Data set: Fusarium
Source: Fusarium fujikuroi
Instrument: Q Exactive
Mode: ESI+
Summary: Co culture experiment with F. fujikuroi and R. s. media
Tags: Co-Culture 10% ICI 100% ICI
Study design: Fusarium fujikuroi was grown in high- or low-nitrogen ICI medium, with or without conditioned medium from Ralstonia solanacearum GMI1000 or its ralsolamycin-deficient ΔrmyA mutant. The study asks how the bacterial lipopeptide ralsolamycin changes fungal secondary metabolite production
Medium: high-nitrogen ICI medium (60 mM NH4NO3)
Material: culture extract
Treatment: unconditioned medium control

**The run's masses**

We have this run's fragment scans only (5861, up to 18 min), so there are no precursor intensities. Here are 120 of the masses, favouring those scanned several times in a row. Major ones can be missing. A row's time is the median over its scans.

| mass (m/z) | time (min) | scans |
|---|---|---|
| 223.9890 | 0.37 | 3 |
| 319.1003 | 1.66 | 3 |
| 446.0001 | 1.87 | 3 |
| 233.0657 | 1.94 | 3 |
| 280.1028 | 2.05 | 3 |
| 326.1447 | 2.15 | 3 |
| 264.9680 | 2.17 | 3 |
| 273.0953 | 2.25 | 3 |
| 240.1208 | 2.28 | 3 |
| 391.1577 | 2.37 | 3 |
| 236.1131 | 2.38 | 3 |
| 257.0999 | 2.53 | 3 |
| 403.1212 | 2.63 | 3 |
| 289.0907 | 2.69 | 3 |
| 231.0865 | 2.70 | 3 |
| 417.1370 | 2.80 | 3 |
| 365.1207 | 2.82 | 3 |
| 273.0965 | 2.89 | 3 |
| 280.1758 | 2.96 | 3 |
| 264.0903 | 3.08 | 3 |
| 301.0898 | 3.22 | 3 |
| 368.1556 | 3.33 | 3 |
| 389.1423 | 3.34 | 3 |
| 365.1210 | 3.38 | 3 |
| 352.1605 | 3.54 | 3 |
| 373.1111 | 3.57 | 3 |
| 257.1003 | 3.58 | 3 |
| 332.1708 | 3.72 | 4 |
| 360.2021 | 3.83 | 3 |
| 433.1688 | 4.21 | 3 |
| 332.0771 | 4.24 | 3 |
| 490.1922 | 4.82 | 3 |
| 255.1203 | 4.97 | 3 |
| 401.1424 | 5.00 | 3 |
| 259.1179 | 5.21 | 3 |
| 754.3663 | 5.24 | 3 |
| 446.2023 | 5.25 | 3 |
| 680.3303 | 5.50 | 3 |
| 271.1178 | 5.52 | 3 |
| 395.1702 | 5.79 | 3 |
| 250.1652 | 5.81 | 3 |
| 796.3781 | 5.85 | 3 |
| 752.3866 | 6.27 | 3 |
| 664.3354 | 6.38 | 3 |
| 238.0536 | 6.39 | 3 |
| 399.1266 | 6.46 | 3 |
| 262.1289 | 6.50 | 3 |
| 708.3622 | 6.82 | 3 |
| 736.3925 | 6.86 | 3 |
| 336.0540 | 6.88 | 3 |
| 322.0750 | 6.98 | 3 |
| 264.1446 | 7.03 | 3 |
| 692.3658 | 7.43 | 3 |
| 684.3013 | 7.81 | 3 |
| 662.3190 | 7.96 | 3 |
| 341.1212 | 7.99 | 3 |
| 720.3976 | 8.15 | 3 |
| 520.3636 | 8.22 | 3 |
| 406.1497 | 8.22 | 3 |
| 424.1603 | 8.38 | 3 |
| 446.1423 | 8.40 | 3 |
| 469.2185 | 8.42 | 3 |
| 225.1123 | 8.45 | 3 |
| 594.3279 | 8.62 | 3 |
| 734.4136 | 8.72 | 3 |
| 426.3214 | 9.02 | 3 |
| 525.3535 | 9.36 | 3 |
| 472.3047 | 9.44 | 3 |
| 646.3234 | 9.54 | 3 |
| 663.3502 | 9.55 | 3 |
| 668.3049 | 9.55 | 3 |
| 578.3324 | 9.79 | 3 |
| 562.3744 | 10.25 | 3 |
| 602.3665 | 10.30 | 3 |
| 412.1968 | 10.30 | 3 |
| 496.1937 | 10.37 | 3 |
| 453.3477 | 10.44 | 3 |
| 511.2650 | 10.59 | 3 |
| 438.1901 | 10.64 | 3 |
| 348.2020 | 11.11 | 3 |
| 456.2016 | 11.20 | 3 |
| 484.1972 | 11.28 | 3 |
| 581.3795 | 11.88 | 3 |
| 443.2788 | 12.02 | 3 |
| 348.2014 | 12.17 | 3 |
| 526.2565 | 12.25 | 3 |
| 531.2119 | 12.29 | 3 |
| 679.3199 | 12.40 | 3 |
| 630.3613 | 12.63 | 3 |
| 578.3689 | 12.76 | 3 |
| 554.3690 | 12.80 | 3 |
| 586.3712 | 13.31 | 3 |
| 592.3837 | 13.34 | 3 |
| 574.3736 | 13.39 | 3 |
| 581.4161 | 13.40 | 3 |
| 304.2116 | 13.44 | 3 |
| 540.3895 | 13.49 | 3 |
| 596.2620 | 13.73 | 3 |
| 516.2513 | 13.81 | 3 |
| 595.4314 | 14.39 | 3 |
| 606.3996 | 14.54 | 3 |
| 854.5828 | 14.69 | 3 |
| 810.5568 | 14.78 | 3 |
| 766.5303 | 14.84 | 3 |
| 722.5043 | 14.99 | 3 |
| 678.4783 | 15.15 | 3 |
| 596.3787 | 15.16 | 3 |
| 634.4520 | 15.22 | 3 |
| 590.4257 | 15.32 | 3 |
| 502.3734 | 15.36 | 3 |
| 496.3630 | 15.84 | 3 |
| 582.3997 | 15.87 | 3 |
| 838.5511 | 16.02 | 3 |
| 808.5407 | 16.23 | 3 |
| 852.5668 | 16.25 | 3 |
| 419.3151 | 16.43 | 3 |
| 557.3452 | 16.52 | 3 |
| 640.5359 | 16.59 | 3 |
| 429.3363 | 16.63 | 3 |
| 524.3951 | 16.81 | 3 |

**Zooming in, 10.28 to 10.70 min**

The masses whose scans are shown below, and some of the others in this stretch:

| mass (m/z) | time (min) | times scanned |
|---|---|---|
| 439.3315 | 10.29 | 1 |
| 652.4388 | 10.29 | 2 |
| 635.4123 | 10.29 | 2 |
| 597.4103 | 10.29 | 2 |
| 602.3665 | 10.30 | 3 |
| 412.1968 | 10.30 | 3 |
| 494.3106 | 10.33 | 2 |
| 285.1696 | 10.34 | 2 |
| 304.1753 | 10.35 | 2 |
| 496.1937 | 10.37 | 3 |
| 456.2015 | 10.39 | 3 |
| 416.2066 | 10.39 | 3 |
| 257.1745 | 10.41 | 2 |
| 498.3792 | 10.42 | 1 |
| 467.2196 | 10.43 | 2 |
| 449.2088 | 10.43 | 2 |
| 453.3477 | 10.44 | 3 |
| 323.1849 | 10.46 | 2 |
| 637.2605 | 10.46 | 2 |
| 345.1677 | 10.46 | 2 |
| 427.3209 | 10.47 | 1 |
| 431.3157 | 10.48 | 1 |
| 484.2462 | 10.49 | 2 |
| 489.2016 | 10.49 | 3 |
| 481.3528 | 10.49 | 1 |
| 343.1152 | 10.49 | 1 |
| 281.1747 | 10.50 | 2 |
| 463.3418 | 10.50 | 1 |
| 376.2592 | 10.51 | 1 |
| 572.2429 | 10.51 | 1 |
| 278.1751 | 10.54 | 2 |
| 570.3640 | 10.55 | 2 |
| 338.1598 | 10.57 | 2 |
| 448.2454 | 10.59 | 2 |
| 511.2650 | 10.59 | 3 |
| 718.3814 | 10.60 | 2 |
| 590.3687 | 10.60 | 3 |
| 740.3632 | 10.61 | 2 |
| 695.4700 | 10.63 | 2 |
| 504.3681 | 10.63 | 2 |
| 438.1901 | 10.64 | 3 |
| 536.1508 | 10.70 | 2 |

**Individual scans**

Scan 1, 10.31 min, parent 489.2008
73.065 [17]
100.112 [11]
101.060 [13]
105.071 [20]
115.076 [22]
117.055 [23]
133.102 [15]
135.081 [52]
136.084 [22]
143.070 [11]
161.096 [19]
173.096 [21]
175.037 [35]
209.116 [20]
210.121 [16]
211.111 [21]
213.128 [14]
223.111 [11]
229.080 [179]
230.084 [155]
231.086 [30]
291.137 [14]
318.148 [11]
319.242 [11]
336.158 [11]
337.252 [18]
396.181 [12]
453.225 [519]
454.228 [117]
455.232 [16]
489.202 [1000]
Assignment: Ion C25H35ClNaO6+, likely [M+Na]+ of C25H35ClO6; structure open.
Candidates for C25H35ClO6 [M+Na]+, with the chance of each:
  CC(C)(c1ccc(OCC(O)CO)cc1)c1ccc(OCC(O)COCCCCCl)cc1 (in silico) 0.12
  CC(C)(c1ccc(OCC(O)CCl)cc1)c1ccc(OCC(O)COCCCCO)cc1 0.11
  not listed 0.77
Annotated peaks:
  489.202 C25H35ClNaO6+ (precursor)
  453.225 C25H34NaO6+ loss of HCl
  175.037 C8H8NaO3+
  173.096 C12H13O+
  135.081 C9H11O+
  117.055 C5H9O3+
  115.076 C6H11O2+

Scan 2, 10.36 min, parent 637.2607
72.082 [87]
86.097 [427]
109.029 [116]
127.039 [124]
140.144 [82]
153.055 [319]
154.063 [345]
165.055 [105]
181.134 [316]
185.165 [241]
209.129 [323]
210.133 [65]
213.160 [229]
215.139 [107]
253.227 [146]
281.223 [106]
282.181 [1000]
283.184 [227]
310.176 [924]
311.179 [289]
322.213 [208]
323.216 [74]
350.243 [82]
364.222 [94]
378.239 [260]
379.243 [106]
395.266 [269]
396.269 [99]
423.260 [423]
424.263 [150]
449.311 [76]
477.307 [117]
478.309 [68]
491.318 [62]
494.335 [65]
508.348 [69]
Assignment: Small ions: 140.144 C9H18N+, 127.039 C6H7O3+, 109.029 C6H5O2+, 86.097 C5H12N+, 72.082 C4H10N+. Often a marker: 86.097 (leucine or isoleucine immonium); isomers are possible.

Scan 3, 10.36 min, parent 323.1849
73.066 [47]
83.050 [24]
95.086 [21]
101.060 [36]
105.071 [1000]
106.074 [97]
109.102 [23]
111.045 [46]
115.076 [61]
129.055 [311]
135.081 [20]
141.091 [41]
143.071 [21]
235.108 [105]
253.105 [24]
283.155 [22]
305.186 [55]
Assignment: Ion C18H27O5+, likely [M+H]+ of C18H26O5; structure open.
Annotated peaks:
  141.091 C8H13O2+ loss of C10H14O3
  129.055 C6H9O3+ loss of C12H18O2
  115.076 C6H11O2+
  111.045 C6H7O2+
  105.071 C8H9+
  73.066 C4H9O+

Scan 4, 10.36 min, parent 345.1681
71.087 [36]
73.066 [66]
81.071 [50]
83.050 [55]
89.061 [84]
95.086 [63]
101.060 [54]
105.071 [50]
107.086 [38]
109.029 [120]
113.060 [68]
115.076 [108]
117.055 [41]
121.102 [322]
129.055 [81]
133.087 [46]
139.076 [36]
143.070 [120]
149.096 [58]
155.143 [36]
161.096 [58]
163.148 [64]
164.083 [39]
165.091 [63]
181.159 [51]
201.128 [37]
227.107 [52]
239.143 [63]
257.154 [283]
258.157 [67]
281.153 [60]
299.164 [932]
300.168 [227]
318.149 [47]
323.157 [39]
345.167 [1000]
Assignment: Elutes with scan 3, and the two masses fit one molecule, C18H26O5, as [M+H]+ there and [M+Na]+ here. Without that clue: Precursor loses CH2O2 to 299.164. Formula candidates: C20H25O5+ 0.58. If C20H25O5+: assigned product ions: 299.164 C19H23O3+, 257.154 C17H21O2+, 239.143 C17H19O+, 227.107 C15H15O2+, 181.159 C12H21O+, 165.091 C10H13O2+, 163.148 C12H19+, 161.096 C11H13O+, 149.096 C10H13O+, 129.055 C6H9O3+, 121.102 C9H13+, 117.055 C5H9O3+, 115.076 C6H11O2+, 113.060 C6H9O2+, 109.029 C6H5O2+, 107.086 C8H11+, 105.071 C8H9+, 101.060 C5H9O2+, 95.086 C7H11+, 83.050 C5H7O+, 81.071 C6H9+, 73.066 C4H9O+. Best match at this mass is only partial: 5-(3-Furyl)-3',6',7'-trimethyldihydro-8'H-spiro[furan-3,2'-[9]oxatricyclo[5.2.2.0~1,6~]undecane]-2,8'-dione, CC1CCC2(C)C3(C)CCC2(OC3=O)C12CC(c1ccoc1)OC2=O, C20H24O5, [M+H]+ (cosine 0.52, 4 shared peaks).

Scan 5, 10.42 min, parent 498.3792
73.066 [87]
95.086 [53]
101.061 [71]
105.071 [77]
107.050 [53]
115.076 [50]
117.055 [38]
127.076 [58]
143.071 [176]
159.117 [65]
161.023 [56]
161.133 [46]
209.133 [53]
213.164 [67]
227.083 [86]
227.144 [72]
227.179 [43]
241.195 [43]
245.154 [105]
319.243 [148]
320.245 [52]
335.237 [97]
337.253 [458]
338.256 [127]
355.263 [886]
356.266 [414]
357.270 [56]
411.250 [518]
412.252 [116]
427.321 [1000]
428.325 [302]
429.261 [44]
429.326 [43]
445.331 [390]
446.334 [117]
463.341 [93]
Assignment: Likely CCC(O)COC(=O)CCC(C)C1CCC2C3C(O)CC4CC(O)CCC4(C)C3CC(O)C12C or a close isomer (C28H48O6, [M+NH4]+). Some main peaks are unassigned, so the spectrum may be mixed.

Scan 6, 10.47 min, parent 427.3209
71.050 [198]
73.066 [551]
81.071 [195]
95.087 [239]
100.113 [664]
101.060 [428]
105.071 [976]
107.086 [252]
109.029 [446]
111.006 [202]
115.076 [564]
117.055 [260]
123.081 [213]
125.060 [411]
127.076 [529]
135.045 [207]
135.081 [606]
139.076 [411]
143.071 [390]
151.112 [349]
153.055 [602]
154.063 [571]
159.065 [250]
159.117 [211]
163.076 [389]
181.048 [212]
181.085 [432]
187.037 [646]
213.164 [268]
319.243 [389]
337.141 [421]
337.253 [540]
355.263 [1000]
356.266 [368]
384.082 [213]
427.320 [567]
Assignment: Composition C28H43O3+; not identified further. Class: Steroids and steroid derivatives. A better scan would help confirm this.
Annotated peaks:
  427.320 C28H43O3+ (precursor)
  355.263 C24H35O2+ loss of C4H8O
  337.253 C24H33O+ loss of C4H10O2
  213.164 C16H21+
  181.085 C10H13O3+
  163.076 C10H11O2+
  159.117 C12H15+
  154.063 C8H10O3+•
  153.055 C8H9O3+
  151.112 C10H15O+
  139.076 C8H11O2+
  135.081 C9H11O+
  135.045 C8H7O2+
  127.076 C7H11O2+
  125.060 C7H9O2+
  123.081 C8H11O+
  117.055 C5H9O3+
  115.076 C6H11O2+
  109.029 C6H5O2+
  107.086 C8H11+
  105.071 C8H9+
  101.060 C5H9O2+
  95.087 C7H11+
  81.071 C6H9+
  73.066 C4H9O+

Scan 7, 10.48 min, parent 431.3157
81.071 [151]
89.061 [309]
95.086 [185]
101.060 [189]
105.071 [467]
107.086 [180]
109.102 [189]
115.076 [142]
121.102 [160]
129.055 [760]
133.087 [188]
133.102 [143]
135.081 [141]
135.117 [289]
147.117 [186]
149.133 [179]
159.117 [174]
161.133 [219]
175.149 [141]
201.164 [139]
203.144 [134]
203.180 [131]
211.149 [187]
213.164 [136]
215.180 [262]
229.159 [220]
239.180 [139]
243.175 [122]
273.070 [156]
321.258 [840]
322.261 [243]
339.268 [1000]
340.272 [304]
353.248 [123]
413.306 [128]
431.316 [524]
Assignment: Composition C27H43O4+; not identified further.
Annotated peaks:
  431.316 C27H43O4+ (precursor)
  413.306 C27H41O3+ loss of H2O
  353.248 C24H33O2+
  339.268 C24H35O+ loss of C3H8O3
  321.258 C24H33+
  243.175 C17H23O+ loss of C10H20O3
  239.180 C18H23+ loss of C9H20O4
  229.159 C16H21O+
  215.180 C16H23+
  213.164 C16H21+
  211.149 C16H19+
  203.180 C15H23+
  203.144 C14H19O+
  201.164 C15H21+
  175.149 C13H19+
  161.133 C12H17+
  159.117 C12H15+
  149.133 C11H17+
  147.117 C11H15+
  135.117 C10H15+
  135.081 C9H11O+
  133.102 C10H13+
  129.055 C6H9O3+
  121.102 C9H13+
  115.076 C6H11O2+
  109.102 C8H13+
  107.086 C8H11+
  105.071 C8H9+
  101.060 C5H9O2+
  95.086 C7H11+
  81.071 C6H9+

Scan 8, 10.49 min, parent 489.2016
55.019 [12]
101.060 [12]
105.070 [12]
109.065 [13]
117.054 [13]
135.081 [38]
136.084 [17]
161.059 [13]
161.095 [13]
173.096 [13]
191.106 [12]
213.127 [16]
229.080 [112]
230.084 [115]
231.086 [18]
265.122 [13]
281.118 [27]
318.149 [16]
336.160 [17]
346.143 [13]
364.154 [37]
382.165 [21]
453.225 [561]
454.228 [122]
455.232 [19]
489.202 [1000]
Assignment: Ion C25H35ClNaO6+, likely [M+Na]+ of C25H35ClO6; structure open. A better scan would help confirm this.
Candidates for C25H35ClO6 [M+Na]+, with the chance of each:
  CC(C)(c1ccc(OCC(O)CO)cc1)c1ccc(OCC(O)COCCCCCl)cc1 (in silico) 0.09
  CC(C)(c1ccc(OCC(O)CCl)cc1)c1ccc(OCC(O)COCCCCO)cc1 0.09
  not listed 0.82
Annotated peaks:
  489.202 C25H35ClNaO6+ (precursor)
  453.225 C25H34NaO6+ loss of HCl
  135.081 C9H11O+

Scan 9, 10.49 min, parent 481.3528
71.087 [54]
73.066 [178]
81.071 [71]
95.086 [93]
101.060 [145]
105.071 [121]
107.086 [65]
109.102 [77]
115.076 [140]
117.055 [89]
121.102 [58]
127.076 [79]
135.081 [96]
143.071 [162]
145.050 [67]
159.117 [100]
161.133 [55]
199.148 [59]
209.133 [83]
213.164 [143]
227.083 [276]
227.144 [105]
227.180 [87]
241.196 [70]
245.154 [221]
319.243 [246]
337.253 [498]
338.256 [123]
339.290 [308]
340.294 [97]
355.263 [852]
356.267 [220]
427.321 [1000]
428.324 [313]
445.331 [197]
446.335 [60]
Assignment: Comes out with scan 5, and together they fit one molecule, C28H48O6, as [M+NH4]+ there and [M+H]+ here. So this ion is probably C28H49O6+.
Candidates for C28H48O6 [M+H]+, with the chance of each:
  CC(O)C(C)OC(=O)CCC(C)C1CCC2C3C(O)CC4CC(O)CCC4(C)C3CC(O)C12C 0.07
  CCC(CO)OC(=O)CCC(C)C1CCC2C3C(O)CC4CC(O)CCC4(C)C3CC(O)C12C 0.07
  CCOCCOC(=O)CCC(C)C1CCC2C3C(O)CC4CC(O)CCC4(C)C3CC(O)C12C 0.03
  not listed 0.83
Annotated peaks:
  445.331 C28H45O4+ loss of 2 H2O
  427.321 C28H43O3+ loss of 3 H2O
  339.290 C21H39O3+ loss of C7H10O3
  245.154 C16H21O2+
  241.196 C18H25+
  227.180 C17H23+
  227.144 C16H19O+
  213.164 C16H21+
  209.133 C16H17+
  199.148 C15H19+
  161.133 C12H17+
  159.117 C12H15+
  145.050 C6H9O4+
  135.081 C9H11O+
  127.076 C7H11O2+
  121.102 C9H13+
  117.055 C5H9O3+
  115.076 C6H11O2+
  109.102 C8H13+
  107.086 C8H11+
  105.071 C8H9+
  101.060 C5H9O2+
  95.086 C7H11+
  81.071 C6H9+
  73.066 C4H9O+
  71.087 C5H11+

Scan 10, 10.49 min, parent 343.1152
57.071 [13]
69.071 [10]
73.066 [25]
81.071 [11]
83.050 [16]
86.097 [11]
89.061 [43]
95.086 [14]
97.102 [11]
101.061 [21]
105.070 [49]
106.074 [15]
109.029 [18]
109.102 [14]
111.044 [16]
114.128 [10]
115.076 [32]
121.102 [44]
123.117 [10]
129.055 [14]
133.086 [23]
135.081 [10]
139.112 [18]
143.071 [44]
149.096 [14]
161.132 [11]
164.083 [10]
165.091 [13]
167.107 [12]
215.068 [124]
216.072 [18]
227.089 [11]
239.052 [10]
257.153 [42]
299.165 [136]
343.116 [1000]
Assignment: Ion C17H20NaO6+, likely [M+Na]+ of C17H20O6; structure open. Another ion of the same compound would help confirm this.
Annotated peaks:
  343.116 C17H20NaO6+ (precursor)
  239.052 C9H12NaO6+ loss of C8H8
  227.089 C9H16NaO5+ loss of C8H4O
  215.068 C11H12NaO3+ loss of C6H8O3
  167.107 C10H15O2+ loss of C7H5NaO4
  165.091 C10H13O2+ loss of C7H7NaO4
  161.132 C12H17+ loss of C5H3NaO6
  149.096 C10H13O+ loss of C7H7NaO5
  139.112 C9H15O+
  135.081 C9H11O+
  133.086 C6H13O3+
  129.055 C6H9O3+
  123.117 C9H15+
  121.102 C9H13+
  115.076 C6H11O2+
  111.044 C6H7O2+
  109.102 C8H13+
  109.029 C6H5O2+
  105.070 C8H9+
  101.061 C5H9O2+
  97.102 C7H13+
  95.086 C7H11+
  89.061 C4H9O2+
  83.050 C5H7O+
  81.071 C6H9+
  73.066 C4H9O+
  69.071 C5H9+
  57.071 C4H9+

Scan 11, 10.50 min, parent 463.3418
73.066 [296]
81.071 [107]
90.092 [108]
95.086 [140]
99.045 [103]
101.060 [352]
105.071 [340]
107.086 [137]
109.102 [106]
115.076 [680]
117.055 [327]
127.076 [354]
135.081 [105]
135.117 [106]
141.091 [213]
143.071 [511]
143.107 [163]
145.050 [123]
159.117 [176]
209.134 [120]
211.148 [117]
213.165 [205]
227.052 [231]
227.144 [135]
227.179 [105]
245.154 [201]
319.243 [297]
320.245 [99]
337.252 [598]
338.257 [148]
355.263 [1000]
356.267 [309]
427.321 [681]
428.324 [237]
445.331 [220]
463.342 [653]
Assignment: Appears at about the same time as scan 5, and together they fit one molecule, C28H48O6, as [M+NH4]+ there and [M+H-H2O]+ here. That would make the ion C28H47O5+.
Annotated peaks:
  463.342 C28H47O5+ (precursor)
  445.331 C28H45O4+ loss of H2O
  427.321 C28H43O3+ loss of 2 H2O
  245.154 C16H21O2+
  227.179 C17H23+
  227.144 C16H19O+
  213.165 C16H21+
  211.148 C16H19+
  209.134 C16H17+
  159.117 C12H15+
  145.050 C6H9O4+
  143.107 C8H15O2+
  141.091 C8H13O2+
  135.117 C10H15+
  135.081 C9H11O+
  127.076 C7H11O2+
  117.055 C5H9O3+
  115.076 C6H11O2+
  109.102 C8H13+
  107.086 C8H11+
  105.071 C8H9+
  101.060 C5H9O2+
  99.045 C5H7O2+
  95.086 C7H11+
  81.071 C6H9+
  73.066 C4H9O+

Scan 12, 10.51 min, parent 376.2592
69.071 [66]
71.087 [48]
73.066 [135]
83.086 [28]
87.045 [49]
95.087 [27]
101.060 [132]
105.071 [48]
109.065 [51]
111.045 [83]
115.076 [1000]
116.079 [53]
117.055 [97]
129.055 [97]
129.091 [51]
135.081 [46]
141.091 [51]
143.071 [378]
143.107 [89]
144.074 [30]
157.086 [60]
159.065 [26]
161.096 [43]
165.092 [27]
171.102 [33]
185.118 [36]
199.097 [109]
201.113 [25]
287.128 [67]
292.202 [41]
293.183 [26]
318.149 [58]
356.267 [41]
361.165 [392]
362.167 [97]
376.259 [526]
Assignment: Ion C21H34N3O3+, likely [M+H]+ of C21H33N3O3; structure open. A better scan would help confirm this.
Candidates for C21H33N3O3 [M+H]+, with the chance of each:
  CC(C)(C)C(=O)Nc1cc(NC(=O)C(C)(C)C)cc(NC(=O)C(C)(C)C)c1 0.14
  not listed 0.86
Annotated peaks:
  376.259 C21H34N3O3+ (precursor)
  292.202 C16H26N3O2+ loss of C5H8O
  161.096 C11H13O+
  157.086 C8H13O3+
  143.107 C8H15O2+
  141.091 C8H13O2+
  135.081 C9H11O+
  129.091 C7H13O2+
  129.055 C6H9O3+
  117.055 C5H9O3+
  115.076 C6H11O2+
  111.045 C6H7O2+
  109.065 C7H9O+
  105.071 C8H9+
  101.060 C5H9O2+
  87.045 C4H7O2+
  73.066 C4H9O+
  71.087 C5H11+
  69.071 C5H9+

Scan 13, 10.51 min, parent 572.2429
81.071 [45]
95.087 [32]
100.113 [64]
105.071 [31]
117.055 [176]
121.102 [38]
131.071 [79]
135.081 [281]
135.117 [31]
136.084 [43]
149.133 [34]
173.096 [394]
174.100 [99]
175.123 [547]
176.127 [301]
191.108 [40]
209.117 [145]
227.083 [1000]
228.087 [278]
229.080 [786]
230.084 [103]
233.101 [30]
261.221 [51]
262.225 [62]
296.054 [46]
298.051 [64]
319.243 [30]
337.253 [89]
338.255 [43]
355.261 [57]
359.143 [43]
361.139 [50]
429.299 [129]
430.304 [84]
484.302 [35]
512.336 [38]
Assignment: Small ions: 135.081 C9H11O+, 131.071 C6H11O3+, 117.055 C5H9O3+, 100.113 C6H14N+.

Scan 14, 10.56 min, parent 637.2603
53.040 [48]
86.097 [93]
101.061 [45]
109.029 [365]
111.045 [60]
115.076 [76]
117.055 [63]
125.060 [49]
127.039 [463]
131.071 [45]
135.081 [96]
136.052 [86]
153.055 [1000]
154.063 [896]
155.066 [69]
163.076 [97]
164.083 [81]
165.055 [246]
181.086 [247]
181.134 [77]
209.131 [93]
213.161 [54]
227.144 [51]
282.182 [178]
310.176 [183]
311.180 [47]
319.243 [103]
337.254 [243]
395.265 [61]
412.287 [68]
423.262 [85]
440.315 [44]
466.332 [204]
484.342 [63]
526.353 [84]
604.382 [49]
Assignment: Small ions: 135.081 C9H11O+, 127.039 C6H7O3+, 117.055 C5H9O3+, 115.076 C6H11O2+, 111.045 C6H7O2+, 109.029 C6H5O2+, 86.097 C5H12N+.

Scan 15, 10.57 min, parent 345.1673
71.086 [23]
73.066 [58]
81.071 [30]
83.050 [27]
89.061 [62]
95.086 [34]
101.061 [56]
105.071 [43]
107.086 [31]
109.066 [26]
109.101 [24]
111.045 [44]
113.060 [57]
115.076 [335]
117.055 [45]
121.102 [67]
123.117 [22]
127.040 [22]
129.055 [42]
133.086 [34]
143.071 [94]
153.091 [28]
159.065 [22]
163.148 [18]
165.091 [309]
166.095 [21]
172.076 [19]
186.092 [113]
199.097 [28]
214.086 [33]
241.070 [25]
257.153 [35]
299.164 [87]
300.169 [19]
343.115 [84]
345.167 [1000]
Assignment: This mass peaks at the same time as that of scan 3, and together they fit one molecule, C18H26O5, as [M+H]+ there and [M+Na]+ here. The ion is then C18H26NaO5+.
Annotated peaks:
  345.167 C18H26NaO5+ (precursor)
  257.153 C17H21O2+
  199.097 C10H15O4+ loss of C8H11NaO
  165.091 C10H13O2+ loss of C8H13NaO3
  163.148 C12H19+ loss of C6H7NaO5
  159.065 C7H11O4+ loss of C11H15NaO
  153.091 C9H13O2+ loss of C9H13NaO3
  129.055 C6H9O3+
  127.040 C6H7O3+
  123.117 C9H15+
  121.102 C9H13+
  117.055 C5H9O3+
  115.076 C6H11O2+
  113.060 C6H9O2+
  111.045 C6H7O2+
  109.101 C8H13+
  109.066 C7H9O+
  107.086 C8H11+
  105.071 C8H9+
  101.061 C5H9O2+
  95.086 C7H11+
  83.050 C5H7O+
  81.071 C6H9+
  73.066 C4H9O+
  71.086 C5H11+

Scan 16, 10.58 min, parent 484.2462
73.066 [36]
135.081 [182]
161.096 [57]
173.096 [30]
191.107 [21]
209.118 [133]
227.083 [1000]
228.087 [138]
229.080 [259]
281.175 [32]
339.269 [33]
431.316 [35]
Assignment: This mass peaks at the same time as that of scan 1, and together they fit one molecule, C25H35ClO6, as [M+Na]+ there and [M+NH4]+ here. So this ion is probably C25H39ClNO6+.
Candidates for C25H35ClO6 [M+NH4]+, with the chance of each:
  CC(C)(c1ccc(OCC(O)CCl)cc1)c1ccc(OCC(O)COCCCCO)cc1 0.26
  COCC(C)OCC(O)COc1ccc(C(C)(C)c2ccc(OCC(O)CCl)cc2)cc1 (in silico) 0.13
  not listed 0.61
Annotated peaks:
  227.083 C12H16ClO2+
  209.118 C12H17O3+
  161.096 C11H13O+
  135.081 C9H11O+

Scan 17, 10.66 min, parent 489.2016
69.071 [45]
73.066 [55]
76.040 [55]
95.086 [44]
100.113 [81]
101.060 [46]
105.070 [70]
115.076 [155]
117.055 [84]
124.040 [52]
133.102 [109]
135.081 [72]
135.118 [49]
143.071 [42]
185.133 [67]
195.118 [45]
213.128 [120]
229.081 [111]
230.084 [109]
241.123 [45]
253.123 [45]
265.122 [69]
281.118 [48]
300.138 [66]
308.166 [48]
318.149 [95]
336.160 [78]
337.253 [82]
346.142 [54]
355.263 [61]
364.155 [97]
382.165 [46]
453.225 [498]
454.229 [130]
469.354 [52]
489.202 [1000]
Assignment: Best ion formula, uncertain: C25H35ClNaO6+. A better scan would help confirm this.
Annotated peaks:
  489.202 C25H35ClNaO6+ (precursor)
  453.225 C25H34NaO6+ loss of HCl
  253.123 C17H17O2+
  241.123 C16H17O2+
  213.128 C15H17O+
  195.118 C15H15+
  185.133 C14H17+
  135.118 C10H15+
  135.081 C9H11O+
  133.102 C10H13+
  117.055 C5H9O3+
  115.076 C6H11O2+
  105.070 C8H9+
  101.060 C5H9O2+
  95.086 C7H11+
  73.066 C4H9O+
  69.071 C5H9+

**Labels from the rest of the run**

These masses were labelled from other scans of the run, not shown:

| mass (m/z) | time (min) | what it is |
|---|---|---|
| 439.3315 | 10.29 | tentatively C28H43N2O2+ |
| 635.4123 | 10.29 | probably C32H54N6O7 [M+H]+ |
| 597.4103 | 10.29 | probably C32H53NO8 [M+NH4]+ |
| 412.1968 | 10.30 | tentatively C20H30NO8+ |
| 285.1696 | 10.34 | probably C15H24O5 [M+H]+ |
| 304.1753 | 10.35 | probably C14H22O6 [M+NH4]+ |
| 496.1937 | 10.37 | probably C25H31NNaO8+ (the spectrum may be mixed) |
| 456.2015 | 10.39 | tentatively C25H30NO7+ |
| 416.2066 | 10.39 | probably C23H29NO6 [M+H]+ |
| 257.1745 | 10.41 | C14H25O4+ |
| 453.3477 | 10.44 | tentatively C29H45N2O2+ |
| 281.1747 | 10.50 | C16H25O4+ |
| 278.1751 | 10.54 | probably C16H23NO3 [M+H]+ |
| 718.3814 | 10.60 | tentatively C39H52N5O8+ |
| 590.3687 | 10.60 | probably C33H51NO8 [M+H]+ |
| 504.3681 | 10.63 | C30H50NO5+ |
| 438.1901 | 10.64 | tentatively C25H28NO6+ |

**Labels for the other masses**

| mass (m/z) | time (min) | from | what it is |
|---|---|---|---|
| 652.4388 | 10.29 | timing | probably [M+NH4]+ of the molecule that gives 635.4123 (C32H54N6O7) |
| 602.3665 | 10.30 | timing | probably [M+Na]+ of the molecule that gives 597.4103 (C32H53NO8) |
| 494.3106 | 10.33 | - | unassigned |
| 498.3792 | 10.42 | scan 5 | likely CCC(O)COC(=O)CCC(C)C1CCC2C3C(O)CC4CC(O)CCC4(C)C3CC(O)C12C or an isomer, C28H48O6 [M+NH4]+ (the spectrum may be mixed) |
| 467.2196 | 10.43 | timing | probably [M+H]+ of the molecule that gives 484.2462 (C25H35ClO6) |
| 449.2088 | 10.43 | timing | probably [M+H-H2O]+ of the molecule that gives 484.2462 (C25H35ClO6) |
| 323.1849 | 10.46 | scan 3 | probably C18H26O5 [M+H]+ |
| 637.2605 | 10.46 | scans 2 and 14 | unassigned |
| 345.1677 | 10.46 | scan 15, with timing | probably [M+Na]+ of the molecule that gives 323.1849 (C18H26O5) |
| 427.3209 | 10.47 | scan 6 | probably C28H43O3+ |
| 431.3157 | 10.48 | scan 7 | C27H43O4+ |
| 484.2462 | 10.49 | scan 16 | probably C25H35ClO6 [M+NH4]+ |
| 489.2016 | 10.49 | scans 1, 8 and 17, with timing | probably [M+Na]+ of the molecule that gives 484.2462 (C25H35ClO6) |
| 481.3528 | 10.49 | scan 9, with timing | probably [M+H]+ of the molecule that gives 498.3792 (C28H48O6) |
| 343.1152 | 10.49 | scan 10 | probably C17H20O6 [M+Na]+ |
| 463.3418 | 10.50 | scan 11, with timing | probably [M+H-H2O]+ of the molecule that gives 498.3792 (C28H48O6) |
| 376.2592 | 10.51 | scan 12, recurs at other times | probably C21H33N3O3 [M+H]+ (perhaps background, or a peak's tail) |
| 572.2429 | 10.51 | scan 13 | unassigned |
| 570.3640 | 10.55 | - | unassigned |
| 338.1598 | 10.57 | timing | probably [M+NH4]+ of the molecule that gives 343.1152 (C17H20O6) |
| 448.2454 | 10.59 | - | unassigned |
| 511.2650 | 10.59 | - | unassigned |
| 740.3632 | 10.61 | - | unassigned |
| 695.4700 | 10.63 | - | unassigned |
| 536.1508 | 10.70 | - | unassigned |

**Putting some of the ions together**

- At 10.29 min, 2 masses probably come from one molecule, C32H54N6O7: 635.4123 [M+H]+ and 652.4388 [M+NH4]+.
- At 10.29 min, 2 masses probably come from one molecule, C32H53NO8: 597.4103 [M+NH4]+ and 602.3665 [M+Na]+.
- At 10.42 min, 3 masses probably come from one molecule, likely CCC(O)COC(=O)CCC(C)C1CCC2C3C(O)CC4CC(O)CCC4(C)C3CC(O)C12C or an isomer (C28H48O6): 498.3792 [M+NH4]+, 481.3528 [M+H]+ and 463.3418 [M+H-H2O]+.
- At 10.46 min, 2 masses probably come from one molecule, C18H26O5: 323.1849 [M+H]+ and 345.1677 [M+Na]+.
- At 10.49 min, 4 masses probably come from one molecule, C25H35ClO6: 484.2462 [M+NH4]+, 467.2196 [M+H]+, 489.2016 [M+Na]+ and 449.2088 [M+H-H2O]+.
- At 10.49 min, 2 masses probably come from one molecule, C17H20O6: 343.1152 [M+Na]+ and 338.1598 [M+NH4]+.